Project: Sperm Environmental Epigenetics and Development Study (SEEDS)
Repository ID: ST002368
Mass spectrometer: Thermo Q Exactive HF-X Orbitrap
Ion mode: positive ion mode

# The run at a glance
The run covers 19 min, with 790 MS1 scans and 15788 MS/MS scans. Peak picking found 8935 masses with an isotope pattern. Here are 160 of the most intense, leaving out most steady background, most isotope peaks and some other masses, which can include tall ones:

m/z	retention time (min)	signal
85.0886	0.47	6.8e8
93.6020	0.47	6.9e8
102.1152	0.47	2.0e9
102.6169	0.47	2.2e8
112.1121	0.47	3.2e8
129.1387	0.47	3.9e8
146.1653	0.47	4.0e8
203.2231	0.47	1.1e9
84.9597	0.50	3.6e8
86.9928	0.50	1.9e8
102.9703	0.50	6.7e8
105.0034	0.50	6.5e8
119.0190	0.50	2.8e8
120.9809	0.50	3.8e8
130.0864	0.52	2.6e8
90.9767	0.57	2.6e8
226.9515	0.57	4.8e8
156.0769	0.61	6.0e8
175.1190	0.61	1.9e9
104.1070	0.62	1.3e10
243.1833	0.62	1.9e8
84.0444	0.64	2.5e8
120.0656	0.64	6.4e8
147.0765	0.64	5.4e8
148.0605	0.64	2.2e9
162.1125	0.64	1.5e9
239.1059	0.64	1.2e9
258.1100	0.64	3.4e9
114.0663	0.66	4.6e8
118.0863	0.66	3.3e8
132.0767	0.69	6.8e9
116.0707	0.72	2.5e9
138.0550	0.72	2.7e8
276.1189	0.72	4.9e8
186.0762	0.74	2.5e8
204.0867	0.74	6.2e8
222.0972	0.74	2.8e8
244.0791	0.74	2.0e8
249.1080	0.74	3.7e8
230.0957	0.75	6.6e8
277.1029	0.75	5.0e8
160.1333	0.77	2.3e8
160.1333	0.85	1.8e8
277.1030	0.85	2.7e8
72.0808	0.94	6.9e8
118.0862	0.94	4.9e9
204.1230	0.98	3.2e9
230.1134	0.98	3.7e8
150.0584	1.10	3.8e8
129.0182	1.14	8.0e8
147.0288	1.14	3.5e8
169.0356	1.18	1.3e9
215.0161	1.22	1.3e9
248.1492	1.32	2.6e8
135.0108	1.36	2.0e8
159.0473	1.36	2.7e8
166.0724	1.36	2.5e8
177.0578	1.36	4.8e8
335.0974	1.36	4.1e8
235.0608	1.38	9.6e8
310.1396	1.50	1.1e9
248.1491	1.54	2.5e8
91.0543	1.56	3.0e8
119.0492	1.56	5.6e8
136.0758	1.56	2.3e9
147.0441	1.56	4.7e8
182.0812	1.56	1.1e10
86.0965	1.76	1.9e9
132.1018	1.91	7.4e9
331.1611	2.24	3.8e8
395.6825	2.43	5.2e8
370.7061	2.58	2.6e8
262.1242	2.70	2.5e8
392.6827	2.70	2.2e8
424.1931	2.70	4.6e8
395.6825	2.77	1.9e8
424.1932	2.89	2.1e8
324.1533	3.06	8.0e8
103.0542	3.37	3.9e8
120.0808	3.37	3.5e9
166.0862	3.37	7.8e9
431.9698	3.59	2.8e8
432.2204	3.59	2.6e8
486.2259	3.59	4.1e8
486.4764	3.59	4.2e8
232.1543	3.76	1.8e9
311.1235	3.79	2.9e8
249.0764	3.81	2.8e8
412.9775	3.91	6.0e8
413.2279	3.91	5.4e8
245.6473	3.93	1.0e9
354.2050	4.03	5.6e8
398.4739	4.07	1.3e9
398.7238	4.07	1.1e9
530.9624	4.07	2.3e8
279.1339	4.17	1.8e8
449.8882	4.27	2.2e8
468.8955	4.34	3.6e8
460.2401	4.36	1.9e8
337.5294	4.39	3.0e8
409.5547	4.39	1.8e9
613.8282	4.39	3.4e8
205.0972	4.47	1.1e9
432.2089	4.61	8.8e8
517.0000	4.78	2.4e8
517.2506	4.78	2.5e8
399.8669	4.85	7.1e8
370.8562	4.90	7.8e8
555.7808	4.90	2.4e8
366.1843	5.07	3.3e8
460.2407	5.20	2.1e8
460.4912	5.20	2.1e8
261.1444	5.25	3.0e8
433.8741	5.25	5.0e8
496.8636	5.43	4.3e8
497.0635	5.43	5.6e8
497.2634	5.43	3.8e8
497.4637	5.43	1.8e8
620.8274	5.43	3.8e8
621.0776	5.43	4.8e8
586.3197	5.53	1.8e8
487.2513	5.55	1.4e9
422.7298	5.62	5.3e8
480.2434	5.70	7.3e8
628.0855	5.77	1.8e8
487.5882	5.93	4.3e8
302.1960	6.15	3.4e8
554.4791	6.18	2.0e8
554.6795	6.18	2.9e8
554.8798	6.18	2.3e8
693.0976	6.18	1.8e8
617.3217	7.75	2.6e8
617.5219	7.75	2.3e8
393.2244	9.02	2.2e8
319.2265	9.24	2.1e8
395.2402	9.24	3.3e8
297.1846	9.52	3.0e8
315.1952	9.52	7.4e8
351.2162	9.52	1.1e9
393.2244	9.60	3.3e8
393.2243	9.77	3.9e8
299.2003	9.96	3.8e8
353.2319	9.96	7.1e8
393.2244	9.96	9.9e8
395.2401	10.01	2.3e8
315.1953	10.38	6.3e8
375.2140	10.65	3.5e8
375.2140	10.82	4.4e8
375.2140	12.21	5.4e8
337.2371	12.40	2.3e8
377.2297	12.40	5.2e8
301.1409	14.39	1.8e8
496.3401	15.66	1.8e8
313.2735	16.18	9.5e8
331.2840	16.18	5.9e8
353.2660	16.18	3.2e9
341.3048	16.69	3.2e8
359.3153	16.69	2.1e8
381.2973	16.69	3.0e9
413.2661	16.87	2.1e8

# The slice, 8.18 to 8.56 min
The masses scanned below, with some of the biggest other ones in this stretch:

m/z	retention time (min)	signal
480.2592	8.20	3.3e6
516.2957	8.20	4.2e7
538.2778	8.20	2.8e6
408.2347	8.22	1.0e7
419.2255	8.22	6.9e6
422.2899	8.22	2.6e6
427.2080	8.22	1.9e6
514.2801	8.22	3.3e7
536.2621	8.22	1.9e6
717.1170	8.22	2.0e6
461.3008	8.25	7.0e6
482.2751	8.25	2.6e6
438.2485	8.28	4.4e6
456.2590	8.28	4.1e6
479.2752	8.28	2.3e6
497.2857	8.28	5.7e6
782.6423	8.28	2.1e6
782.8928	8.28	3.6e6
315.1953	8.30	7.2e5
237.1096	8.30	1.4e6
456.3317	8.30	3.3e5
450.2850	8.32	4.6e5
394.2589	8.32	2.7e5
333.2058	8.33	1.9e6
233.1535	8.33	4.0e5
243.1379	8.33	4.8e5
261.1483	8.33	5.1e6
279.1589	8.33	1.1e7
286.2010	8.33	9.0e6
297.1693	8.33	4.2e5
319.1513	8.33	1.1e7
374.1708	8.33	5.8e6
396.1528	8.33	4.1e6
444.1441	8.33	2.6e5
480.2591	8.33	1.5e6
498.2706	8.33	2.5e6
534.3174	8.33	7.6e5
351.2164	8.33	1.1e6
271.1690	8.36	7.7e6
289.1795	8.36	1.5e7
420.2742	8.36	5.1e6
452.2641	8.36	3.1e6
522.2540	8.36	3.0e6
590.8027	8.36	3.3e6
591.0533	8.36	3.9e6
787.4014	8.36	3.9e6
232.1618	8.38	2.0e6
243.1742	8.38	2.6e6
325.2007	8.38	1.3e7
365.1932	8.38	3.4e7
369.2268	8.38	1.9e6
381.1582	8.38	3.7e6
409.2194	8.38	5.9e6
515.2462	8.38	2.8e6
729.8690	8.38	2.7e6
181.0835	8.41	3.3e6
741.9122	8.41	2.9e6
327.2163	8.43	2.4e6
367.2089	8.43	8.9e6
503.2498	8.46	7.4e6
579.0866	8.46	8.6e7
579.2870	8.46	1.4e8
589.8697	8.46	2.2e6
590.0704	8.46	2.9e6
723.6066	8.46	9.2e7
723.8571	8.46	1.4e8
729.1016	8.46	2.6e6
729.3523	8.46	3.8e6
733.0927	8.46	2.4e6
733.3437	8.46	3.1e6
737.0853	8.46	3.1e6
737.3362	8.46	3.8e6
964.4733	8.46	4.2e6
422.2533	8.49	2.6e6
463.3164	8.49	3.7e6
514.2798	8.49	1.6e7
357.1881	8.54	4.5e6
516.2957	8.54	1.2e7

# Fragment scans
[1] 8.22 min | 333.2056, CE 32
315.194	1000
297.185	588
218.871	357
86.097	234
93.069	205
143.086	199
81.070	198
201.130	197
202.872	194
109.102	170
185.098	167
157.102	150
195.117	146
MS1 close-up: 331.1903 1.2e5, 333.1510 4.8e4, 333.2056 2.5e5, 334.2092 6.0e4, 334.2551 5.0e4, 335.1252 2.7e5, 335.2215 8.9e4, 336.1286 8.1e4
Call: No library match. Formula: undetermined. Neutral losses: 2 H2O to 297.185. By mass alone: 157.102 C12H13+, 143.086 C11H11+, 109.102 C8H13+, 86.097 C5H12N+, 81.070 C6H9+.

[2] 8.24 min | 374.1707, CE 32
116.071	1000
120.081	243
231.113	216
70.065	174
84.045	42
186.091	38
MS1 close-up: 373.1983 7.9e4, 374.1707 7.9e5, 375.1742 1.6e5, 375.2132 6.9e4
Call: [M+H]+ of C19H23N3O5; a weak lead is O=C1CCC(C(=O)NC(Cc2ccccc2)C(=O)N2CCCC2C(=O)O)N1 or something close to it.
Peaks:
  70.065: C4H8N+
  84.045: C4H6NO+
  116.071: C5H10NO2+
  120.081: C8H10N+
  231.113: C13H15N2O2+ loss of C6H9NO3

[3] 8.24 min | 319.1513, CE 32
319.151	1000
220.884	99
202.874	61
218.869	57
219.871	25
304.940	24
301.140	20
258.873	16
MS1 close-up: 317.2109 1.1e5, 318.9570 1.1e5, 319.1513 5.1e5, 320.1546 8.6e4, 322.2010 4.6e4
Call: Best ion formula, uncertain: C16H24NaO5+. A better scan would help confirm this.

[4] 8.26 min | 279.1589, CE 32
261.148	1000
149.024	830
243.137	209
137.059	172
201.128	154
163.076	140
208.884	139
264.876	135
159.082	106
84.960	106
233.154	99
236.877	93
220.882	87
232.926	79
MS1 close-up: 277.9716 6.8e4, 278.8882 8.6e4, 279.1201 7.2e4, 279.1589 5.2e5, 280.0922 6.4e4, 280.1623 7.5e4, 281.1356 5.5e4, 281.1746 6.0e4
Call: The ion is C16H23O4+.
Peaks:
  137.059: C8H9O2+ loss of C8H14O2
  149.024: C8H5O3+ loss of C8H18O
  163.076: C10H11O2+ loss of C6H12O2
  201.128: C14H17O+ loss of C2H6O3
  233.154: C15H21O2+ loss of CH2O2
  261.148: C16H21O3+ loss of H2O

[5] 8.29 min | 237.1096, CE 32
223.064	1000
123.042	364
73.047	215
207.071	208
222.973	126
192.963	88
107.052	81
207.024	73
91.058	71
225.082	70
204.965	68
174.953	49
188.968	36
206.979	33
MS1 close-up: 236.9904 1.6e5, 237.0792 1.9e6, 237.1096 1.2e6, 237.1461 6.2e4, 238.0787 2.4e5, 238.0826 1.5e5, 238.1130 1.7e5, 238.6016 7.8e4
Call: Reads as siloxane background ion. The spectrum may be mixed.

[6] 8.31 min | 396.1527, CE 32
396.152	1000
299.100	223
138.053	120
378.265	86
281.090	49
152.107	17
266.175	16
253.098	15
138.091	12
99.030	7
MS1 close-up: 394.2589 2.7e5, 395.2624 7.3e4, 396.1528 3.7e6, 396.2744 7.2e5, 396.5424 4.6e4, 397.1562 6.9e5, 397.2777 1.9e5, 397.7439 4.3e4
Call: Elutes with scan 2, and the two masses fit one molecule, C19H23N3O5, as [M+H]+ there and [M+Na]+ here. The ion is then C19H23N3NaO5+.
Possible structures for C19H23N3O5 [M+Na]+ (probability):
  O=C1CCC(C(=O)NC(Cc2ccccc2)C(=O)N2CCCC2C(=O)O)N1: 0.48
  CC(C)CC(C(=O)N1CCCC1C(=O)O)n1c(O)nc2ccccc2c1=O: 0.05
  something else: 0.47
Peaks:
  138.053: C5H9NNaO2+
  138.091: C8H12NO+
  152.107: C9H14NO+
  281.090: C14H14N2NaO3+ loss of C5H9NO2
  299.100: C14H16N2NaO4+ loss of C5H7NO
  396.152: C19H23N3NaO5+ precursor

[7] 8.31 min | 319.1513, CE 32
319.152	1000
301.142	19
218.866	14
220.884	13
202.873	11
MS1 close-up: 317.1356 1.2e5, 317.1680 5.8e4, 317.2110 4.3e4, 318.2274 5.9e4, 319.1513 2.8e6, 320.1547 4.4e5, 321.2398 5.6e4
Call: Best ion formula, uncertain: C16H24NaO5+. A better scan would help confirm this.

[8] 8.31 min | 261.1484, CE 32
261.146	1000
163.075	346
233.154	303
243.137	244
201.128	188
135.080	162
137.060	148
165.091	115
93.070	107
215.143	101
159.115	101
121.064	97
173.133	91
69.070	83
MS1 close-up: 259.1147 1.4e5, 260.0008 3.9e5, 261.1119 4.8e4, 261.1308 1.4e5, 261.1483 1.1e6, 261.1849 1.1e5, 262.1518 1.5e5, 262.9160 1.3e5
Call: Appears at about the same time as scan 4, and together they fit one molecule, C16H22O4, as [M+H]+ there and [M+H-H2O]+ here. Without that clue: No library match. Formula: undetermined. Neutral losses: H2O to 243.137, CO to 233.154, CH2O2 to 215.143, C2H4O2 to 201.128. By mass alone: 173.133 C13H17+, 137.060 C8H9O2+, 135.080 C9H11O+, 121.064 C8H9O+, 93.070 C7H9+, 69.070 C5H9+.

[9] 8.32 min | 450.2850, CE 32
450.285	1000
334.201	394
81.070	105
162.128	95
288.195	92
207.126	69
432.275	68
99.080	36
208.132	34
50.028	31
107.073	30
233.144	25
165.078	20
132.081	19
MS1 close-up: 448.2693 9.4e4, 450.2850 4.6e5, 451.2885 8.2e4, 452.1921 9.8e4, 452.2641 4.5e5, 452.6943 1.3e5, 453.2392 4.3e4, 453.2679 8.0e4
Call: Best ion formula, uncertain: C25H40NO6+.
Peaks:
  81.070: C6H9+
  99.080: C6H11O+
  132.081: C9H10N+
  162.128: C11H16N+
  207.126: C12H17NO2+•
  208.132: C12H18NO2+
  288.195: C18H26NO2+ loss of C7H14O4
  334.201: C19H28NO4+ loss of C6H12O2
  432.275: C25H38NO5+ loss of H2O
  450.285: C25H40NO6+ precursor

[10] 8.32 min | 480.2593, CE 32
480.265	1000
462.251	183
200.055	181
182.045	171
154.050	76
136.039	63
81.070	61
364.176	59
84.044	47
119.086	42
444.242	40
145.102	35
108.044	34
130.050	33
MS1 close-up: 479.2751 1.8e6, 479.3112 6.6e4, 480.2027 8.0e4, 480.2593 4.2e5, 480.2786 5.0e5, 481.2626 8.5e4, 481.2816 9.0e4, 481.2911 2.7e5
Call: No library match. Ranked ion formulas (unconfirmed): C17H44N3O8P2+ 0.33. By mass alone: 154.050 C7H8NO3+, 145.102 C11H13+, 130.050 C5H8NO3+, 108.044 C6H6NO+, 84.044 C4H6NO+, 81.070 C6H9+. The spectrum may be mixed.

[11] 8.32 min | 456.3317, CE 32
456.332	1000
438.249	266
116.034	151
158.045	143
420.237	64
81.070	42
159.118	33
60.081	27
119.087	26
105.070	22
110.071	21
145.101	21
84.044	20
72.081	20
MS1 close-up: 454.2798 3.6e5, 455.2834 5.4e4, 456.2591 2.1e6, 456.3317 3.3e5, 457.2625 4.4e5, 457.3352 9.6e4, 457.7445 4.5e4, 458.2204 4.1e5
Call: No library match. Formula: undetermined. By mass alone: 145.101 C11H13+, 116.034 C4H6NO3+, 105.070 C8H9+, 84.044 C4H6NO+, 81.070 C6H9+, 72.081 C4H10N+, 60.081 C3H10N+. The spectrum may be mixed.

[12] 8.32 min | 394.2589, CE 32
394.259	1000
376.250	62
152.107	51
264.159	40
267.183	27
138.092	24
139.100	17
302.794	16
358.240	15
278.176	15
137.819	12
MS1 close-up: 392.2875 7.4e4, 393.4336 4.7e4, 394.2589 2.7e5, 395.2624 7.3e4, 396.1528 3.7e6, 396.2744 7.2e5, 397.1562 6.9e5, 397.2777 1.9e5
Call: The ion is C22H36NO5+.
Peaks:
  138.092: C8H12NO+
  152.107: C9H14NO+
  264.159: C15H22NO3+ loss of C7H14O2
  267.183: C15H25NO3+•
  278.176: C16H24NO3+ loss of C6H12O2
  376.250: C22H34NO4+ loss of H2O
  394.259: C22H36NO5+ precursor

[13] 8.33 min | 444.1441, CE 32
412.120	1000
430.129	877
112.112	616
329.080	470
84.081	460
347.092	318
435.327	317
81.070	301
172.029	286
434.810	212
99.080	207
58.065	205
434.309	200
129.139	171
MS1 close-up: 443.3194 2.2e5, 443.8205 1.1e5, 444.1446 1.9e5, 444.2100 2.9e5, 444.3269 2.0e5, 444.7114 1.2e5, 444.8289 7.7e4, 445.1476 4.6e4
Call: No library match. Ranked ion formulas (unconfirmed): C26H22NO6+ 0.65. If right, neutral C26H21NO6, [M+H]+. If C26H22NO6+: peaks explained: 430.129 C25H20NO6+, 412.120 C25H18NO5+, 347.092 C21H15O5+, 329.080 C21H13O4+, 99.080 C6H11O+, 84.081 C5H10N+, 81.070 C6H9+, 58.065 C3H8N+. The spectrum may be mixed.

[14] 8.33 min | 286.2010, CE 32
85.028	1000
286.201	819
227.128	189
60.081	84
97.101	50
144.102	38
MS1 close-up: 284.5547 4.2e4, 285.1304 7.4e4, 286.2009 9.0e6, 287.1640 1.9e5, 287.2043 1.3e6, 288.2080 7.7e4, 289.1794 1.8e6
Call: The ion is C15H28NO4+. Class: Fatty Acyls.
Peaks:
  60.081: C3H10N+
  85.028: C4H5O2+
  97.101: C7H13+ loss of C8H15NO4
  227.128: C12H19O4+ loss of C3H9N
  286.201: C15H28NO4+ precursor

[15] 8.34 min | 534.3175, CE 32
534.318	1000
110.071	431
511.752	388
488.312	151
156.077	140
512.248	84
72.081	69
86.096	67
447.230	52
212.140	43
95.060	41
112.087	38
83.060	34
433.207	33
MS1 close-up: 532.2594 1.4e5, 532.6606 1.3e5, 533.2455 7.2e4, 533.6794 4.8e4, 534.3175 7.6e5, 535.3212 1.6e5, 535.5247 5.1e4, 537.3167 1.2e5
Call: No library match. Formula: undetermined. Neutral losses: CH2O2 to 488.312. By mass alone: 156.077 C6H10N3O2+, 112.087 C5H10N3+, 110.071 C5H8N3+, 95.060 C5H7N2+, 86.096 C5H12N+, 83.060 C4H7N2+, 72.081 C4H10N+.

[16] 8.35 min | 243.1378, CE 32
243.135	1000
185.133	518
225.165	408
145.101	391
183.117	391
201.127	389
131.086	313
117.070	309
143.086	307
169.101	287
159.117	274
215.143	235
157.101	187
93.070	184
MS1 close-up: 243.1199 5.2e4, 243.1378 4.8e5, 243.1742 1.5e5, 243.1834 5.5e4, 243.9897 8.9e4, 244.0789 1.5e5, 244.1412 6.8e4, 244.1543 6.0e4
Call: Comes out with scan 4, and together they fit one molecule, C16H22O4, as [M+H]+ there and [M+H-2H2O]+ here. Going by this scan only: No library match. Formula: undetermined. Neutral losses: CO to 215.143, C2H2O to 201.127, C2H4O2 to 183.117. By mass alone: 169.101 C13H13+, 159.117 C12H15+, 157.101 C12H13+, 145.101 C11H13+, 143.086 C11H11+, 131.086 C10H11+, 117.070 C9H9+, 93.070 C7H9+.

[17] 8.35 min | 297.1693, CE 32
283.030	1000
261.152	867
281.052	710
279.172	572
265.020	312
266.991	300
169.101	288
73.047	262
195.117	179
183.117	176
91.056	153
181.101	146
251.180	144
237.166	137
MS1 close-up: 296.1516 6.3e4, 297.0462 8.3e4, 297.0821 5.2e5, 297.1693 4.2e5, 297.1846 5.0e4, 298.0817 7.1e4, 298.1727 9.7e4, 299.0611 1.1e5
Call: Best ion formula, uncertain: C16H25O5+. This ion alone may not settle the call. The spectrum may be mixed.

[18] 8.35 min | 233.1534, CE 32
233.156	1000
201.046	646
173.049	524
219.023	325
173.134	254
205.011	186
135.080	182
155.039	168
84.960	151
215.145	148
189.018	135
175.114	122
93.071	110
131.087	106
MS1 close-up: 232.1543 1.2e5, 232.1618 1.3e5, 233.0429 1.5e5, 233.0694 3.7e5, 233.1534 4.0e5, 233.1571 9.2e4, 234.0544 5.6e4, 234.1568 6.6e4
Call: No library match. Formula: undetermined. The spectrum may be mixed.

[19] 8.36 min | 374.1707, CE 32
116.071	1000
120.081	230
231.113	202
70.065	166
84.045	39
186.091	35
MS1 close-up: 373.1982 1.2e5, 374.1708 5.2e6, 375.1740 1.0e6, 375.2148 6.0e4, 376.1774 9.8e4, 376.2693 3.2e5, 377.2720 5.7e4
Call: [M+H]+ of C19H23N3O5; a weak lead is O=C1CCC(C(=O)NC(Cc2ccccc2)C(=O)N2CCCC2C(=O)O)N1 or something close to it.
Peaks:
  70.065: C4H8N+
  116.071: C5H10NO2+
  120.081: C8H10N+
  231.113: C13H15N2O2+ loss of C6H9NO3

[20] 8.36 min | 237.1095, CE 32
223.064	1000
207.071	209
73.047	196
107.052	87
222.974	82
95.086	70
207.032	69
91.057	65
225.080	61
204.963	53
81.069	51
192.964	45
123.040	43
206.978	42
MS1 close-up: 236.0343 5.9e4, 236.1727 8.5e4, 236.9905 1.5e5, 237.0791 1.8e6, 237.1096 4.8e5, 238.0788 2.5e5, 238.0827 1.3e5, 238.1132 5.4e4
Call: Reads as siloxane background ion. The spectrum may be mixed.

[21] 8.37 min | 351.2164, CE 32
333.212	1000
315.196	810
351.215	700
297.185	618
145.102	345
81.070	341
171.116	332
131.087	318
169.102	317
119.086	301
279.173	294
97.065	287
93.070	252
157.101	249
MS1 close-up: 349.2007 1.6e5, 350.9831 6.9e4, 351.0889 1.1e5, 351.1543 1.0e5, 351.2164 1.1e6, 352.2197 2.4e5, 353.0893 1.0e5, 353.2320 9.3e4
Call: The ion is C20H31O5+.
Peaks:
  81.070: C6H9+
  93.070: C7H9+
  97.065: C6H9O+
  119.086: C9H11+
  131.087: C10H11+
  157.101: C12H13+ loss of C8H18O5
  169.102: C13H13+
  171.116: C13H15+ loss of C7H16O5
  297.185: C20H25O2+ loss of 3 H2O
  315.196: C20H27O3+ loss of 2 H2O
  351.215: C20H31O5+ precursor

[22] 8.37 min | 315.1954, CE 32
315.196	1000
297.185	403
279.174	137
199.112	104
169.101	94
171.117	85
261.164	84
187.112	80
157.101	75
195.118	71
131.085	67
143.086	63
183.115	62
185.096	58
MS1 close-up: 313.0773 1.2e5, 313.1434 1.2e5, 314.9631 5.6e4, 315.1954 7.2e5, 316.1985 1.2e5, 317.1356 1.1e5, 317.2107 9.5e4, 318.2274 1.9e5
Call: The ion is C20H27O3+.
Peaks:
  131.085: C10H11+ loss of C10H16O3
  143.086: C11H11+ loss of C9H16O3
  157.101: C12H13+ loss of C8H14O3
  169.101: C13H13+ loss of C7H14O3
  171.117: C13H15+ loss of C7H12O3
  185.096: C13H13O+ loss of C7H14O2
  187.112: C13H15O+ loss of C7H12O2
  195.118: C15H15+ loss of C5H12O3
  199.112: C14H15O+ loss of C6H12O2
  261.164: C20H21+ loss of 3 H2O
  279.174: C20H23O+ loss of 2 H2O
  297.185: C20H25O2+ loss of H2O
  315.196: C20H27O3+ precursor

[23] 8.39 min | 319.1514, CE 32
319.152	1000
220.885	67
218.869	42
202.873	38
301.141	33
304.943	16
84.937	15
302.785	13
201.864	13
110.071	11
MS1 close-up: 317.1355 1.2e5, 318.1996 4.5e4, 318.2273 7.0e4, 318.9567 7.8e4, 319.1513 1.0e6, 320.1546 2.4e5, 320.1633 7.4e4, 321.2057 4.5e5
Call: Comes out with scan 17, and together they fit one molecule, C16H24O5, as [M+H]+ there and [M+Na]+ here. That would make the ion C16H24NaO5+.

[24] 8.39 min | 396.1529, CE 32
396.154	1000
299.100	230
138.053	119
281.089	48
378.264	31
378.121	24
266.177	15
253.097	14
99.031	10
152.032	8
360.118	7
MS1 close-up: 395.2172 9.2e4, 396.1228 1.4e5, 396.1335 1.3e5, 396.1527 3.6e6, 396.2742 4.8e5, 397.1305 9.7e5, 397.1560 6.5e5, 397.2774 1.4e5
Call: Elutes with scan 2, and together they fit one molecule, C19H23N3O5, as [M+H]+ there and [M+Na]+ here. The ion is then C19H23N3NaO5+.
Possible structures for C19H23N3O5 [M+Na]+ (probability):
  O=C1CCC(C(=O)NC(Cc2ccccc2)C(=O)N2CCCC2C(=O)O)N1: 0.48
  CC(C)CC(C(=O)N1CCCC1C(=O)O)n1c(O)nc2ccccc2c1=O: 0.05
  something else: 0.47
Peaks:
  138.053: C5H9NNaO2+
  253.097: C15H13N2O2+ loss of C4H10NNaO3
  299.100: C14H16N2NaO4+ loss of C5H7NO
  396.154: C19H23N3NaO5+ precursor

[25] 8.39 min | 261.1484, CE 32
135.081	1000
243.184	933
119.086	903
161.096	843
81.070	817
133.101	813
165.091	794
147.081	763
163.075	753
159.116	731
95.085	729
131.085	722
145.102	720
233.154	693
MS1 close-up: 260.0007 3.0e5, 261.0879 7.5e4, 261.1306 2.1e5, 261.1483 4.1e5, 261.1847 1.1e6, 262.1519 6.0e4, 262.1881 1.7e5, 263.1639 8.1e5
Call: Comes out with scan 4, and together they fit one molecule, C16H22O4, as [M+H]+ there and [M+H-H2O]+ here. The ion is then C16H21O3+.
Peaks:
  81.070: C6H9+ loss of C10H12O3
  95.085: C7H11+ loss of C9H10O3
  119.086: C9H11+ loss of C7H10O3
  131.085: C10H11+ loss of C6H10O3
  133.101: C10H13+ loss of C6H8O3
  135.081: C9H11O+ loss of C7H10O2
  145.102: C11H13+ loss of C5H8O3
  147.081: C10H11O+ loss of C6H10O2
  159.116: C12H15+ loss of C4H6O3
  161.096: C11H13O+ loss of C5H8O2
  163.075: C10H11O2+ loss of C6H10O
  165.091: C10H13O2+ loss of C6H8O
  233.154: C15H21O2+ loss of CO

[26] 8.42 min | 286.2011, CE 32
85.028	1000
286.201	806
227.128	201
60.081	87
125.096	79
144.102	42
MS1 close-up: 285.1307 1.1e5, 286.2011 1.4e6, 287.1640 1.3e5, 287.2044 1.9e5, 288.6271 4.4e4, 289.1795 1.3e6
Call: The ion is C15H28NO4+. Class: Fatty Acyls.
Peaks:
  60.081: C3H10N+
  85.028: C4H5O2+
  125.096: C8H13O+ loss of C7H15NO3
  144.102: C7H14NO2+ loss of C8H14O2
  227.128: C12H19O4+ loss of C3H9N
  286.201: C15H28NO4+ precursor

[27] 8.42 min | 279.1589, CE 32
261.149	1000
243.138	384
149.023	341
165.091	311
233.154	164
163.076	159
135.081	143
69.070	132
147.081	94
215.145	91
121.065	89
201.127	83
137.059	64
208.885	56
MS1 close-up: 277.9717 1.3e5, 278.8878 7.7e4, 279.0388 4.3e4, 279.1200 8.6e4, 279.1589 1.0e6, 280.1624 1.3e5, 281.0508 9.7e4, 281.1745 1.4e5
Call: Appears at about the same time as scan 17, and the two masses fit one molecule, C16H24O5, as [M+H]+ there and [M+H-H2O]+ here. So this ion is probably C16H23O4+.
Possible structures for C16H22O4 [M+H]+ (probability):
  CC1=C(C)C(=O)C(CCCCCCC(=O)O)=C(C)C1=O: 0.08
  9-(3-methoxyphenyl)-7-oxononanoic acid, COc1cccc(CCC(=O)CCCCCC(=O)O)c1: 0.03
  something else: 0.89
Peaks:
  69.070: C5H9+
  121.065: C8H9O+ loss of C8H14O3
  135.081: C9H11O+ loss of C7H12O3
  137.059: C8H9O2+ loss of C8H14O2
  147.081: C10H11O+ loss of C6H12O3
  149.023: C8H5O3+ loss of C8H18O
  163.076: C10H11O2+ loss of C6H12O2
  165.091: C10H13O2+ loss of C6H10O2
  201.127: C14H17O+ loss of C2H6O3
  233.154: C15H21O2+ loss of CH2O2
  243.138: C16H19O2+ loss of 2 H2O
  261.149: C16H21O3+ loss of H2O

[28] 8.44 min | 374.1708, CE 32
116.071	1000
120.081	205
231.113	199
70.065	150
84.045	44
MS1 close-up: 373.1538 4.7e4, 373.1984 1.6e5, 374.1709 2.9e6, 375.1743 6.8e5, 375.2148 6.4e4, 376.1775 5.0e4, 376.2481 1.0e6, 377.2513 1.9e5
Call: [M+H]+ of C19H23N3O5; a weak lead is O=C1CCC(C(=O)NC(Cc2ccccc2)C(=O)N2CCCC2C(=O)O)N1 or something close to it.
Peaks:
  70.065: C4H8N+
  84.045: C4H6NO+
  116.071: C5H10NO2+
  120.081: C8H10N+
  231.113: C13H15N2O2+ loss of C6H9NO3

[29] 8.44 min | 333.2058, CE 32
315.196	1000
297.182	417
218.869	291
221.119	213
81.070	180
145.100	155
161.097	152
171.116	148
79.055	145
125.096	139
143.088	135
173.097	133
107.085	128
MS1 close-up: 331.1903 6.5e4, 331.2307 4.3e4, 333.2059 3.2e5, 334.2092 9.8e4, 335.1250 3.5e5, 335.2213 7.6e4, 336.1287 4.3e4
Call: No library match. Formula: undetermined. Neutral losses: H2O to 315.196. By mass alone: 171.116 C13H15+, 107.085 C8H11+, 81.070 C6H9+, 79.055 C6H7+.

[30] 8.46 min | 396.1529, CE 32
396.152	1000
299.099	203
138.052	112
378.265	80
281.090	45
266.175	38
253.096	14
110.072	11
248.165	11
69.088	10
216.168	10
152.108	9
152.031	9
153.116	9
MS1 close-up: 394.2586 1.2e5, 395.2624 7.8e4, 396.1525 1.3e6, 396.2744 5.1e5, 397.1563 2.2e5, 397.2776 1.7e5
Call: This mass peaks at the same time as that of scan 2, and together they fit one molecule, C19H23N3O5, as [M+H]+ there and [M+Na]+ here. That would make the ion C19H23N3NaO5+.
Possible structures for C19H23N3O5 [M+Na]+ (probability):
  O=C1CCC(C(=O)NC(Cc2ccccc2)C(=O)N2CCCC2C(=O)O)N1: 0.48
  CC(C)CC(C(=O)N1CCCC1C(=O)O)n1c(O)nc2ccccc2c1=O: 0.05
  something else: 0.47
Peaks:
  110.072: C5H8N3+
  138.052: C5H9NNaO2+
  248.165: C15H22NO2+ loss of C4HN2NaO3
  266.175: C16H23N2Na+•
  281.090: C14H14N2NaO3+ loss of C5H9NO2
  299.099: C14H16N2NaO4+ loss of C5H7NO
  396.152: C19H23N3NaO5+ precursor

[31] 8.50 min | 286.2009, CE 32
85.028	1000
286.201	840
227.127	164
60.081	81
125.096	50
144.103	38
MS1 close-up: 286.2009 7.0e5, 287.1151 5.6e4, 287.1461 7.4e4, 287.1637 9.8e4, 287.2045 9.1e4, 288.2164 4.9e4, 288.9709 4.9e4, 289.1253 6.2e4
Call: The ion is C15H28NO4+. Class: Fatty Acyls.
Peaks:
  60.081: C3H10N+
  85.028: C4H5O2+
  125.096: C8H13O+ loss of C7H15NO3
  227.127: C12H19O4+ loss of C3H9N
  286.201: C15H28NO4+ precursor

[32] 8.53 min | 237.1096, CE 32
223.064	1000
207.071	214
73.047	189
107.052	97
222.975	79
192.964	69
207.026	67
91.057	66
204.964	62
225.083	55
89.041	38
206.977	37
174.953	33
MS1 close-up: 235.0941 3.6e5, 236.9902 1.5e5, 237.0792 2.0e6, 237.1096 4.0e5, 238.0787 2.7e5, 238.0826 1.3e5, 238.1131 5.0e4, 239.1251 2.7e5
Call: Reads as siloxane background ion. The spectrum may be mixed.

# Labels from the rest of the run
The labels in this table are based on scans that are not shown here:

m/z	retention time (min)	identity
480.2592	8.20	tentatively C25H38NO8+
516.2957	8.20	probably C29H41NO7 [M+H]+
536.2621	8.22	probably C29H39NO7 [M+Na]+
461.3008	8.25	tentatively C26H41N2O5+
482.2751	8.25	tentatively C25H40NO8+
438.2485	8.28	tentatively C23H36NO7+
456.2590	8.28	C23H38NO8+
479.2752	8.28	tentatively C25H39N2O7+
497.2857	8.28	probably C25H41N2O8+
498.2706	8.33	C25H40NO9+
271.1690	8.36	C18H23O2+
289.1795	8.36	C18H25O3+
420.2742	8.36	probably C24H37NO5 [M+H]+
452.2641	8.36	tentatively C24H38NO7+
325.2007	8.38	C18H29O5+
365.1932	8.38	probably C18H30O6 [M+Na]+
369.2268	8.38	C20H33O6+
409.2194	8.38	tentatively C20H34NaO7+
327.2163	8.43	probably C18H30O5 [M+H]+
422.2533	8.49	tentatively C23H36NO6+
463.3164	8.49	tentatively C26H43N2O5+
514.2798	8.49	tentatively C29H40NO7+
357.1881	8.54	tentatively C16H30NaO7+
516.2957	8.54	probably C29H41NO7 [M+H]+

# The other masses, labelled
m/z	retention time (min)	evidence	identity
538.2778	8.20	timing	probably [M+Na]+ of the molecule that gives 516.2957 (C29H41NO7)
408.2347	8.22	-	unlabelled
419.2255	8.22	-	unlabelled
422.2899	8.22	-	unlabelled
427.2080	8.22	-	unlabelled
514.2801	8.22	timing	probably [M+H]+ of the molecule that gives 536.2621 (C29H39NO7)
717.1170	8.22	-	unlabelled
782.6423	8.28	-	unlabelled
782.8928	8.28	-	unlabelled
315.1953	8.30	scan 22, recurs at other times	C20H27O3+ (perhaps background, or a peak's tail)
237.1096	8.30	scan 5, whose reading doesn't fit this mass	unlabelled
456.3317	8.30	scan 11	unlabelled
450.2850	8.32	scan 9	tentatively C25H40NO6+
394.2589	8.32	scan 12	C22H36NO5+
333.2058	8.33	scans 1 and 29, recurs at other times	unlabelled (perhaps background, or a peak's tail)
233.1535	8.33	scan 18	unlabelled
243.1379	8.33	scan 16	unlabelled
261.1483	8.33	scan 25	C16H21O3+
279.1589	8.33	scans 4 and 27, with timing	probably [M+H-H2O]+ of the molecule that gives 297.1693 (tentatively C16H24O5)
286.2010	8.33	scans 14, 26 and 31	C15H28NO4+
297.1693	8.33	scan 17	tentatively C16H25O5+ (the spectrum may be mixed), which with 319.1513 and 279.1589 fits [M+H]+ of C16H24O5
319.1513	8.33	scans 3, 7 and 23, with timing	probably [M+Na]+ of the molecule that gives 297.1693 (tentatively C16H24O5)
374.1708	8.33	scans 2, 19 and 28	tentatively O=C1CCC(C(=O)NC(Cc2ccccc2)C(=O)N2CCCC2C(=O)O)N1 or an isomer, C19H23N3O5 [M+H]+
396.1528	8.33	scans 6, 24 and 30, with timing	probably [M+Na]+ of the molecule that gives 374.1708 (C19H23N3O5)
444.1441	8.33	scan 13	unlabelled
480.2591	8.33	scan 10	unlabelled
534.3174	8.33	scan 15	unlabelled
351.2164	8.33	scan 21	C20H31O5+
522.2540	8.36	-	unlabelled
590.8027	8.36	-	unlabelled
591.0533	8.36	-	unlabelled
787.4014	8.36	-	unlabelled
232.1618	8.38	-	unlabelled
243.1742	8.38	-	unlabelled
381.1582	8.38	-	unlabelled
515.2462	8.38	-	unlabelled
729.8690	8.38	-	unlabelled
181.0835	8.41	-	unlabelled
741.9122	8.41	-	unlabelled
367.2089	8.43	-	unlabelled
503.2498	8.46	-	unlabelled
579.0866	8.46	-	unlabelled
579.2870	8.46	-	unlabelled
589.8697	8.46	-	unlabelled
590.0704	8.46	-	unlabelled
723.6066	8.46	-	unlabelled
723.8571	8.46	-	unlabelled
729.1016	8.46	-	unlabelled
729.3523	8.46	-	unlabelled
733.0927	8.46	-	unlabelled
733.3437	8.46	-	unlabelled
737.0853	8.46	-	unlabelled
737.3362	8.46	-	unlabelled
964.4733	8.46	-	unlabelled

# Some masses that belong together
- At 8.20 min, 2 masses probably come from one molecule, C29H41NO7: 516.2957 [M+H]+ and 538.2778 [M+Na]+.
- At 8.22 min, 2 masses probably come from one molecule, C29H39NO7: 536.2621 [M+Na]+ and 514.2801 [M+H]+.
- At 8.33 min, 2 masses probably come from one molecule, tentatively O=C1CCC(C(=O)NC(Cc2ccccc2)C(=O)N2CCCC2C(=O)O)N1 or an isomer (C19H23N3O5): 374.1708 [M+H]+ and 396.1528 [M+Na]+.
- At 8.33 min, 3 masses probably come from one molecule, C16H24O5: 297.1693 [M+H]+, 319.1513 [M+Na]+ and 279.1589 [M+H-H2O]+.